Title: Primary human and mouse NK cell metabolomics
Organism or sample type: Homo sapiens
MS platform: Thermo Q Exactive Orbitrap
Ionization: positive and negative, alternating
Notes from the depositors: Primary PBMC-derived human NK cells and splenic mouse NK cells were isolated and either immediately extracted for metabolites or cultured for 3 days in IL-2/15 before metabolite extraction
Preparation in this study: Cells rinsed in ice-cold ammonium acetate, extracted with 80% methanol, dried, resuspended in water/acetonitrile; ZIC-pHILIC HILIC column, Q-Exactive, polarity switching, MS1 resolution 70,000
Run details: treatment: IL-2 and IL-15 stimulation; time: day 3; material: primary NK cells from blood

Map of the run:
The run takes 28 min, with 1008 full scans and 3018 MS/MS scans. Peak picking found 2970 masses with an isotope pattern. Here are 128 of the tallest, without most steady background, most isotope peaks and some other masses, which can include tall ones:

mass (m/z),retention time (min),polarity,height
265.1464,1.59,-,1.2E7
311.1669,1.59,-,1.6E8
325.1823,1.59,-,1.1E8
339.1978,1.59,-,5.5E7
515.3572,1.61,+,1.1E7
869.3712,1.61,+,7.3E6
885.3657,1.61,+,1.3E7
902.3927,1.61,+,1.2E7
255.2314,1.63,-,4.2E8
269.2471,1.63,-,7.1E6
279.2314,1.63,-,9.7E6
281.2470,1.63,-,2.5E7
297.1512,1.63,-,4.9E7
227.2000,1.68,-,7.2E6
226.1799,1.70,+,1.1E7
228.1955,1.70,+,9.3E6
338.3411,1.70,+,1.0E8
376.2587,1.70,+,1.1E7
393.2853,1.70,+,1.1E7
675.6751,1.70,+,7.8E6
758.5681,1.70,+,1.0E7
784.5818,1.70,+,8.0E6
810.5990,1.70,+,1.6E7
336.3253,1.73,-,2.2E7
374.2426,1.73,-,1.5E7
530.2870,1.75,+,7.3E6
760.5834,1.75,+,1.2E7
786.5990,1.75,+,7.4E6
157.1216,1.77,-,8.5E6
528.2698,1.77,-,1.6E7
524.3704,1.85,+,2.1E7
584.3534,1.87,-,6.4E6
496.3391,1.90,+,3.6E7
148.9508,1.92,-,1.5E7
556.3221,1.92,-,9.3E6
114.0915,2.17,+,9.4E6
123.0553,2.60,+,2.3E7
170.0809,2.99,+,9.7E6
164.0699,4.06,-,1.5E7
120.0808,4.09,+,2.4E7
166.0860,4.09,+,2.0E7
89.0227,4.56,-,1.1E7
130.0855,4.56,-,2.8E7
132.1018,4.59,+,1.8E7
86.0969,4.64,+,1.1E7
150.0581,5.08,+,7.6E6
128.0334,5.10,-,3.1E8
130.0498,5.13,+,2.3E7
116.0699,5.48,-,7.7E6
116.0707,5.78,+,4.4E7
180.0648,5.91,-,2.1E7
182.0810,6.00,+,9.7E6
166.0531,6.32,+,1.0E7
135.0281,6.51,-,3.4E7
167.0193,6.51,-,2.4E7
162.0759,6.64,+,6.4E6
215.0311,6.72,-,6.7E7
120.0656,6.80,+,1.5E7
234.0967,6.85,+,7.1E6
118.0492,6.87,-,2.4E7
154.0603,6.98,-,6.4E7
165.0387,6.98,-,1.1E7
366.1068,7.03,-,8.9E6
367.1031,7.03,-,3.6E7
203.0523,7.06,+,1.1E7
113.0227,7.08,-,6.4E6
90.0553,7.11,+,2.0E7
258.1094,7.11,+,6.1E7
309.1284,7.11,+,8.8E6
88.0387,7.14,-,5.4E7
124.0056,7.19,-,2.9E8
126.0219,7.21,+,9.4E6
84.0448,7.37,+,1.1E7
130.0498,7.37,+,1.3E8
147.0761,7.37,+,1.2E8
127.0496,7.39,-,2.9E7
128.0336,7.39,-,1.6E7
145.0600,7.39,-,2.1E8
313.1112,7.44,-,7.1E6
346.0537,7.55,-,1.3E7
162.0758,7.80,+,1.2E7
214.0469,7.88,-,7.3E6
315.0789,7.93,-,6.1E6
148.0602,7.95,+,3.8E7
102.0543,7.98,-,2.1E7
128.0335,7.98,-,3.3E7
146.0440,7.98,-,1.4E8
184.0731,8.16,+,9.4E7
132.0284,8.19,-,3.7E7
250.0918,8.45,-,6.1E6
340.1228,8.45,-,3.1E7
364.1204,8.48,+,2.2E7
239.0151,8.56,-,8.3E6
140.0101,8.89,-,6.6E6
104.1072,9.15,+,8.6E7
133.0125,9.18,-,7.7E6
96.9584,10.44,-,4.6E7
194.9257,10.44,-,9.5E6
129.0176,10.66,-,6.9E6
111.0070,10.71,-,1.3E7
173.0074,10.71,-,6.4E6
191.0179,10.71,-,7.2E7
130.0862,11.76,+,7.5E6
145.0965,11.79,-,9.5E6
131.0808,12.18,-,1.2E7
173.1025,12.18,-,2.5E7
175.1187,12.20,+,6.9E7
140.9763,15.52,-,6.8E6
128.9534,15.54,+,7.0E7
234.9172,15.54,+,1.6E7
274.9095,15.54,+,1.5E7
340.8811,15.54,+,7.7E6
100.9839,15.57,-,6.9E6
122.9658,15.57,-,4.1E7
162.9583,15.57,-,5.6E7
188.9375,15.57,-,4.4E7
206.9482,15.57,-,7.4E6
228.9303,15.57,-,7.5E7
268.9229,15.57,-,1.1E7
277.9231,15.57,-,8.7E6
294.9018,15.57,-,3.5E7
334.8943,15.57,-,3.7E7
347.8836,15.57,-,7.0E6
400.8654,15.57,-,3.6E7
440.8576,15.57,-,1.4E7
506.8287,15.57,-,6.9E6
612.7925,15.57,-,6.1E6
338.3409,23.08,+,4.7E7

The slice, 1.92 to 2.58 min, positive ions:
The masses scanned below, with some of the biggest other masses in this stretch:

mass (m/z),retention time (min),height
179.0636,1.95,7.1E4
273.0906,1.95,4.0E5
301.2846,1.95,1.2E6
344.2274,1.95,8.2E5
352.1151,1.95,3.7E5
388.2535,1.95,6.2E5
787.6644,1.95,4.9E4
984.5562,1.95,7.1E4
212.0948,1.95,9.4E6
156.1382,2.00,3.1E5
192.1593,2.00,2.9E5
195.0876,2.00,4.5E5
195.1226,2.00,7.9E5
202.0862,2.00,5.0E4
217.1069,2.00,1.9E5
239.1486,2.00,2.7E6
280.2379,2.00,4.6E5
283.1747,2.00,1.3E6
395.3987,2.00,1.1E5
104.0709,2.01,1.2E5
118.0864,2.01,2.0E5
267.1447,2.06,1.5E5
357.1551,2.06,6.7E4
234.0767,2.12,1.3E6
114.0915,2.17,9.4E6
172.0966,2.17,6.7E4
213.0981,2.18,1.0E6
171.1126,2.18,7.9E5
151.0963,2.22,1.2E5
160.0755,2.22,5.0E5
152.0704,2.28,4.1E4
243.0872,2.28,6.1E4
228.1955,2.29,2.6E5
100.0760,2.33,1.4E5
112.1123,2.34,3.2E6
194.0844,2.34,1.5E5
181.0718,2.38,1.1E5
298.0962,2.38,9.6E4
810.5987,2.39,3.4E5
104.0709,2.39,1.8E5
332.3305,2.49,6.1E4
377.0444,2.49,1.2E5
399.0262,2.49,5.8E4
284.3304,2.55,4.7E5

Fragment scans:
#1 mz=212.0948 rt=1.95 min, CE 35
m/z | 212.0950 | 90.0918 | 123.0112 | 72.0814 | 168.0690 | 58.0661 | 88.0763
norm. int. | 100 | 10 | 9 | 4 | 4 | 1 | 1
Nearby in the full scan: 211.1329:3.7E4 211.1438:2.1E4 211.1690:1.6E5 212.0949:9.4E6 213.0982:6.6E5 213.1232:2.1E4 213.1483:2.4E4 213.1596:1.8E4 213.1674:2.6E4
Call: The ion is C7H18NO4S+. (p = 1.00). Class: Organic sulfonic acids and derivatives.
Peak assignments: m/z 212.0950 precursor; m/z 168.0690 C5H14NO3S+; m/z 123.0112 C3H7O3S+; m/z 90.0918 C4H12NO+; m/z 88.0763 C4H10NO+; m/z 72.0814 C4H10N+; m/z 58.0661 C3H8N+

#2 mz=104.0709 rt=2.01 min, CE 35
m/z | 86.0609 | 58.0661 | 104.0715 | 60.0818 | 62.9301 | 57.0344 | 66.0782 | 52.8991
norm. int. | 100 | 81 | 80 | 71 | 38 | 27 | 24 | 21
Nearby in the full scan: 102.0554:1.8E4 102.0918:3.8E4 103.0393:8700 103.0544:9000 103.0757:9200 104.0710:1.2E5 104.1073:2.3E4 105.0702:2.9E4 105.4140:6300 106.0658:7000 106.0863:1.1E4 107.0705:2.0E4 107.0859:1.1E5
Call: Likely 3-aminoisobutanoic acid, CC(CN)C(=O)O or a close isomer (C4H9NO2, [M+H]+). (p = 0.81).
Candidates for C4H9NO2 [M+H]+, with the chance of each: 3-aminoisobutanoic acid, CC(CN)C(=O)O (35%); something else (65%)
Peak assignments: m/z 104.0715 precursor; m/z 86.0609 C4H8NO+; m/z 60.0818 C3H10N+; m/z 58.0661 C3H8N+; m/z 57.0344 C3H5O+

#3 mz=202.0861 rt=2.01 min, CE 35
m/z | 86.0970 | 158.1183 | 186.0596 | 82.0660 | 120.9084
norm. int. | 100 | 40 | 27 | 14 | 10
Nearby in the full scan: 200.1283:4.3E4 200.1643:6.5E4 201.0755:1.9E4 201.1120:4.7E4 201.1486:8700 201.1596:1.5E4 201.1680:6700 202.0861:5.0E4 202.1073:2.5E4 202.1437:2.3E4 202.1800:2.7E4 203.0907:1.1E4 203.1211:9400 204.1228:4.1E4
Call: Low-mass fragments fit 82.0660 C5H8N+. The spectrum may be mixed.

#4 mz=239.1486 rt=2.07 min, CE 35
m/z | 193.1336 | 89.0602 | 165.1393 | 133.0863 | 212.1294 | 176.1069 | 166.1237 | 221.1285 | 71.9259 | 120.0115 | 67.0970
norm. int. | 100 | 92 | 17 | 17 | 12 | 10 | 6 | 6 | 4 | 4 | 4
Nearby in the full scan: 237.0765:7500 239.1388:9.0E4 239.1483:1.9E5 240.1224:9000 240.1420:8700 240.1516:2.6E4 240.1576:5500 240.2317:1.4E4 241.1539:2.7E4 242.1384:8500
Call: Tentative composition C10H23O6+. This spectrum alone may not be enough to confirm it. Much of the strong signal is not assigned to this ion.

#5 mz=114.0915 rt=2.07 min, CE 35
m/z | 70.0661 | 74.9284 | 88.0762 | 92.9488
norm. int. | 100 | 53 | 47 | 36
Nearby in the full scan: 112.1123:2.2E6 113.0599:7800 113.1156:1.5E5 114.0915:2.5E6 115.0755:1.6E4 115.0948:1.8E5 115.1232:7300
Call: Ion C6H12NO+, likely [M+H]+ of C6H11NO; structure open. (p = 0.82).
Candidates for C6H13NO2 [M+H-H2O]+, with the chance of each: 4-(2-Hydroxyethyl)morpholine, OCCN1CCOCC1 (16%); something else (84%)
Peak assignments: m/z 88.0762 C4H10NO+; m/z 70.0661 C4H8N+

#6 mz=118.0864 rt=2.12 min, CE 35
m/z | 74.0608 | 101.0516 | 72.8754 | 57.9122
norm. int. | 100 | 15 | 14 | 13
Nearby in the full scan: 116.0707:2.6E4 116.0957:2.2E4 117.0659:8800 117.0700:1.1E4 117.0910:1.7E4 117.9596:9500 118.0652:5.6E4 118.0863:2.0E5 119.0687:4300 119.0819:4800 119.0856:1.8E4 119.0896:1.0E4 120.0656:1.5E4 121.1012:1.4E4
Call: The ion is C5H12NO2+. (p = 0.95).
Peak assignments: m/z 74.0608 C3H8NO+

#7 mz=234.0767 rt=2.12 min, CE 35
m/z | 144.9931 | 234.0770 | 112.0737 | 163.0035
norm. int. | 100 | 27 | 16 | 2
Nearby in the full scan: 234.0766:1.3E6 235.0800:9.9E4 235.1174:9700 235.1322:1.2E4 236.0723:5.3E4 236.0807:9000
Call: Ion C7H17NNaO4S+, likely [M+Na]+ of C7H17NO4S; structure open. (p = 0.88).
Candidates for C7H17NO4S [M+Na]+, with the chance of each: C[N+](C)(CCO)CCCS(=O)(=O)[O-] (33%); something else (67%)
Peak assignments: m/z 234.0770 precursor; m/z 144.9931 C3H6NaO3S+; m/z 112.0737 C4H11NNaO+

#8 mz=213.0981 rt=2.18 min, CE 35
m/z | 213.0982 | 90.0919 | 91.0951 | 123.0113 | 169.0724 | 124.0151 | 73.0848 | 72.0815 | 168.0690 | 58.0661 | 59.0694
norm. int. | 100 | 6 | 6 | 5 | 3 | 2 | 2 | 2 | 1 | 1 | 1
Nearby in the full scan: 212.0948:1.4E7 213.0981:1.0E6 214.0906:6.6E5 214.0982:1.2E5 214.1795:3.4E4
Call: The ion is C7H18NO4S+. (p = 0.98) Class: Organic sulfonic acids and derivatives. What was isolated is the M+1 isotope of that ion.

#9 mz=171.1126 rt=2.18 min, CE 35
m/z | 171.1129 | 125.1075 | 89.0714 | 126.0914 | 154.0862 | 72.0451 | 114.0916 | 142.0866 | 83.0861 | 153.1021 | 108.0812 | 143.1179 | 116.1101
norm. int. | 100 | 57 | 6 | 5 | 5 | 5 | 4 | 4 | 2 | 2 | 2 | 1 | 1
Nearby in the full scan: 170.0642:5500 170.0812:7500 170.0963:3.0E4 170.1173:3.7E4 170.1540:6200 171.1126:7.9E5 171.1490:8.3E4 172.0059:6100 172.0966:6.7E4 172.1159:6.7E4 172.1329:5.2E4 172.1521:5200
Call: The ion is C8H15N2O2+. (p = 0.99).
Peak assignments: m/z 171.1129 precursor; m/z 154.0862 C8H12NO2+; m/z 142.0866 C7H12NO2+; m/z 126.0914 C7H12NO+; m/z 125.1075 C7H13N2+; m/z 114.0916 C6H12NO+; m/z 89.0714 C3H9N2O+; m/z 72.0451 C3H6NO+

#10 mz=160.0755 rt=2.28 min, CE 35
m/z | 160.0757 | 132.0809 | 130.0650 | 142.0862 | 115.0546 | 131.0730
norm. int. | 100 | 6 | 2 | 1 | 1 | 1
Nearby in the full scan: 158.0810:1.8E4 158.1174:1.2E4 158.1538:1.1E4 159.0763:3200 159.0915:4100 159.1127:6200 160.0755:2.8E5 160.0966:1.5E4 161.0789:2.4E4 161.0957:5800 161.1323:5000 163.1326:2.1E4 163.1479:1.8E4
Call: Ion C10H10NO+, likely [M+H]+ of C10H9NO; structure open. (p = 0.77).
Peak assignments: m/z 160.0757 precursor; m/z 132.0809 C9H10N+; m/z 130.0650 C9H8N+; m/z 115.0546 C9H7+

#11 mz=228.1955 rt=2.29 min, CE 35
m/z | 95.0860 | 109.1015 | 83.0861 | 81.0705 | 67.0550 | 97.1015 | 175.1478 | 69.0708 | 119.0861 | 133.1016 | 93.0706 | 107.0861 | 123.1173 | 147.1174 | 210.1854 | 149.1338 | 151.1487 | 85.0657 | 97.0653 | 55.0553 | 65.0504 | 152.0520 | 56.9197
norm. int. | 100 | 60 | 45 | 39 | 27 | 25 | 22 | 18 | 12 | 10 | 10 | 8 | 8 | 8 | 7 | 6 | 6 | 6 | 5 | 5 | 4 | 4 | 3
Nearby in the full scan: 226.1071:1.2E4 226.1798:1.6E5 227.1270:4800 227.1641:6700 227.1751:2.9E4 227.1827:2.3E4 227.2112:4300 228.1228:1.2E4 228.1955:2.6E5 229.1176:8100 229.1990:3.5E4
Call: The ion is C13H26NO2+. (p = 1.00).
Peak assignments: m/z 210.1854 C13H24NO+; m/z 175.1478 C13H19+; m/z 151.1487 C11H19+; m/z 149.1338 C11H17+; m/z 147.1174 C11H15+; m/z 133.1016 C10H13+; m/z 123.1173 C9H15+; m/z 119.0861 C9H11+; m/z 109.1015 C8H13+; m/z 107.0861 C8H11+; m/z 97.1015 C7H13+; m/z 97.0653 C6H9O+; m/z 95.0860 C7H11+; m/z 93.0706 C7H9+; m/z 85.0657 C5H9O+; m/z 83.0861 C6H11+; m/z 81.0705 C6H9+; m/z 69.0708 C5H9+; m/z 67.0550 C5H7+; m/z 55.0553 C4H7+

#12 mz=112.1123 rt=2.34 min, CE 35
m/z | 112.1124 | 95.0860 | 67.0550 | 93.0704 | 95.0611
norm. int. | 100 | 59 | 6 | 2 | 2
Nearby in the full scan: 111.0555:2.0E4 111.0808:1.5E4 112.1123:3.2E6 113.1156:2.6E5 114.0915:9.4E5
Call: The ion is C7H14N+. (p = 1.00).
Peak assignments: m/z 112.1124 precursor; m/z 95.0860 C7H11+; m/z 67.0550 C5H7+

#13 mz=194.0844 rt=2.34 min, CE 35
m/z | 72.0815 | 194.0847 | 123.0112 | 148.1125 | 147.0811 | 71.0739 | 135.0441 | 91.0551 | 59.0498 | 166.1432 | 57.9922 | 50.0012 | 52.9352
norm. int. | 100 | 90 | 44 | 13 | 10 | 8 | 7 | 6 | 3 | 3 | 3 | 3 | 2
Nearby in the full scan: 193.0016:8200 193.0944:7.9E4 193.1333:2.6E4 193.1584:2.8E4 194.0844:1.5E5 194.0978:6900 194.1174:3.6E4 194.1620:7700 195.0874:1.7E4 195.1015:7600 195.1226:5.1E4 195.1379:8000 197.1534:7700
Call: Tentative composition C7H16NO3S+. (p = 0.77).
Peak assignments: m/z 194.0847 precursor; m/z 123.0112 C3H7O3S+; m/z 91.0551 C7H7+; m/z 72.0815 C4H10N+

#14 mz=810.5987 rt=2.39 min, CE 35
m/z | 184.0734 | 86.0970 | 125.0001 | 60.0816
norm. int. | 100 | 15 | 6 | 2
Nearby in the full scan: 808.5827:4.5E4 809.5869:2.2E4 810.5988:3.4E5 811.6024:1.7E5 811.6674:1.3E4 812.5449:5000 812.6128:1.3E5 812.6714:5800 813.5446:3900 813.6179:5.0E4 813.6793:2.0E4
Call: Ion C46H85NO8P+, likely [M+H]+ of C46H84NO8P; structure open. (p = 0.94). Class: Glycerophospholipids.
Peak assignments: m/z 184.0734 C5H15NO4P+; m/z 125.0001 C2H6O4P+; m/z 86.0970 C5H12N+

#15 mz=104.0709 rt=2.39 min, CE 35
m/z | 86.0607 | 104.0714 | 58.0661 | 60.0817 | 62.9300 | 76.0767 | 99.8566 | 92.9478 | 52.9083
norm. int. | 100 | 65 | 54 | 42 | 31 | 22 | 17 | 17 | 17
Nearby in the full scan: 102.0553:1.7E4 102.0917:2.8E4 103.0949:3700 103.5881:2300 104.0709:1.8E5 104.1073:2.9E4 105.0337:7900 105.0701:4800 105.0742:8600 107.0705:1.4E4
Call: Ion C4H10NO2+, likely [M+H]+ of C4H9NO2; structure open. (p = 0.94). Class: Carboxylic acids and derivatives.
Candidates for C4H9NO2 [M+H]+, with the chance of each: 3-aminoisobutanoic acid, CC(CN)C(=O)O (22%); something else (78%)
Peak assignments: m/z 104.0714 precursor; m/z 86.0607 C4H8NO+; m/z 76.0767 C3H10NO+; m/z 60.0817 C3H10N+; m/z 58.0661 C3H8N+

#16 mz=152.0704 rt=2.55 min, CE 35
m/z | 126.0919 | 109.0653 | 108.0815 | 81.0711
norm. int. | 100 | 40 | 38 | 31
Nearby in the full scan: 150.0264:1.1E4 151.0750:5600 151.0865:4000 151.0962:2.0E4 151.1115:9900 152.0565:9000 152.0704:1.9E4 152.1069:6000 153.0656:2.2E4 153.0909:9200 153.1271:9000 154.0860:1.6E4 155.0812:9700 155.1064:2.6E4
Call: Ion C8H10NO2+, likely [M+H]+ of C8H9NO2; structure open. (p = 0.77).
Candidates for C8H9NO2 [M+H]+, with the chance of each: 1,2,3,6-Tetrahydrophthalimide, O=C1NC(=O)C2CC=CCC12 (31%); 4-(Methylamino)benzoic acid, CNc1ccc(C(=O)O)cc1 (3%); something else (66%)
Peak assignments: m/z 109.0653 C7H9O+; m/z 108.0815 C7H10N+; m/z 81.0711 C6H9+

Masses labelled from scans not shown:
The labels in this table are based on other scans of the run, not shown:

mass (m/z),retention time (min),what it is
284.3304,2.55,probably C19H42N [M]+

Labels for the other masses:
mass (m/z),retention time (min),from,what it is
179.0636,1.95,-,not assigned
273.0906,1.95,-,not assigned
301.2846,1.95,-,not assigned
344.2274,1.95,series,"probably an ethoxylated polymer, one of a series 44.026 Da apart in neutral mass"
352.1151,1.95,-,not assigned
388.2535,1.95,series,"probably an ethoxylated polymer, one of a series 44.026 Da apart in neutral mass"
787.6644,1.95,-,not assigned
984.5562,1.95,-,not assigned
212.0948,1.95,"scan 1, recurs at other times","C7H18NO4S+ (perhaps background, or a peak's tail)"
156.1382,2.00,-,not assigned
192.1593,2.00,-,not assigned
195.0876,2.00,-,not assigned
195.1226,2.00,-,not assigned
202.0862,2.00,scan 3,not assigned
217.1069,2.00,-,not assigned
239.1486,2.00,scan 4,tentatively C10H23O6+ (the spectrum may be mixed)
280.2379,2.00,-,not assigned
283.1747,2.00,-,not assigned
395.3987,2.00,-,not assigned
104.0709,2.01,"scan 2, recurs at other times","likely 3-aminoisobutanoic acid or an isomer, C4H9NO2 [M+H]+ (perhaps background, or a peak's tail)"
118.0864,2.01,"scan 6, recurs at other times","C5H12NO2+ (perhaps background, or a peak's tail)"
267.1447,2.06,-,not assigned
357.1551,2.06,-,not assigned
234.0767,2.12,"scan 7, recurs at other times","probably C7H17NO4S [M+Na]+ (perhaps background, or a peak's tail)"
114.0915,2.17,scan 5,probably C6H11NO [M+H]+
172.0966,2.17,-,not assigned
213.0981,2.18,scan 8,perhaps an isotope peak of C7H18NO4S+
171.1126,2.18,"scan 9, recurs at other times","C8H15N2O2+ (perhaps background, or a peak's tail)"
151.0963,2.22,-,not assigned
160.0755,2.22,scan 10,probably C10H9NO [M+H]+
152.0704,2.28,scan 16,probably C8H9NO2 [M+H]+
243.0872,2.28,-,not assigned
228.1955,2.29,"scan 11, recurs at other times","C13H26NO2+ (perhaps background, or a peak's tail)"
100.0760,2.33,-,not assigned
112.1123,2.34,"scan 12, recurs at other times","C7H14N+ (perhaps background, or a peak's tail)"
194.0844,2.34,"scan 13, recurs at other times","tentatively C7H16NO3S+ (perhaps background, or a peak's tail)"
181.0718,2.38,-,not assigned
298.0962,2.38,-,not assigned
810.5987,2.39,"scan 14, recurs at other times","probably C46H84NO8P [M+H]+ (perhaps background, or a peak's tail)"
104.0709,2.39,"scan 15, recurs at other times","probably C4H9NO2 [M+H]+ (perhaps background, or a peak's tail)"
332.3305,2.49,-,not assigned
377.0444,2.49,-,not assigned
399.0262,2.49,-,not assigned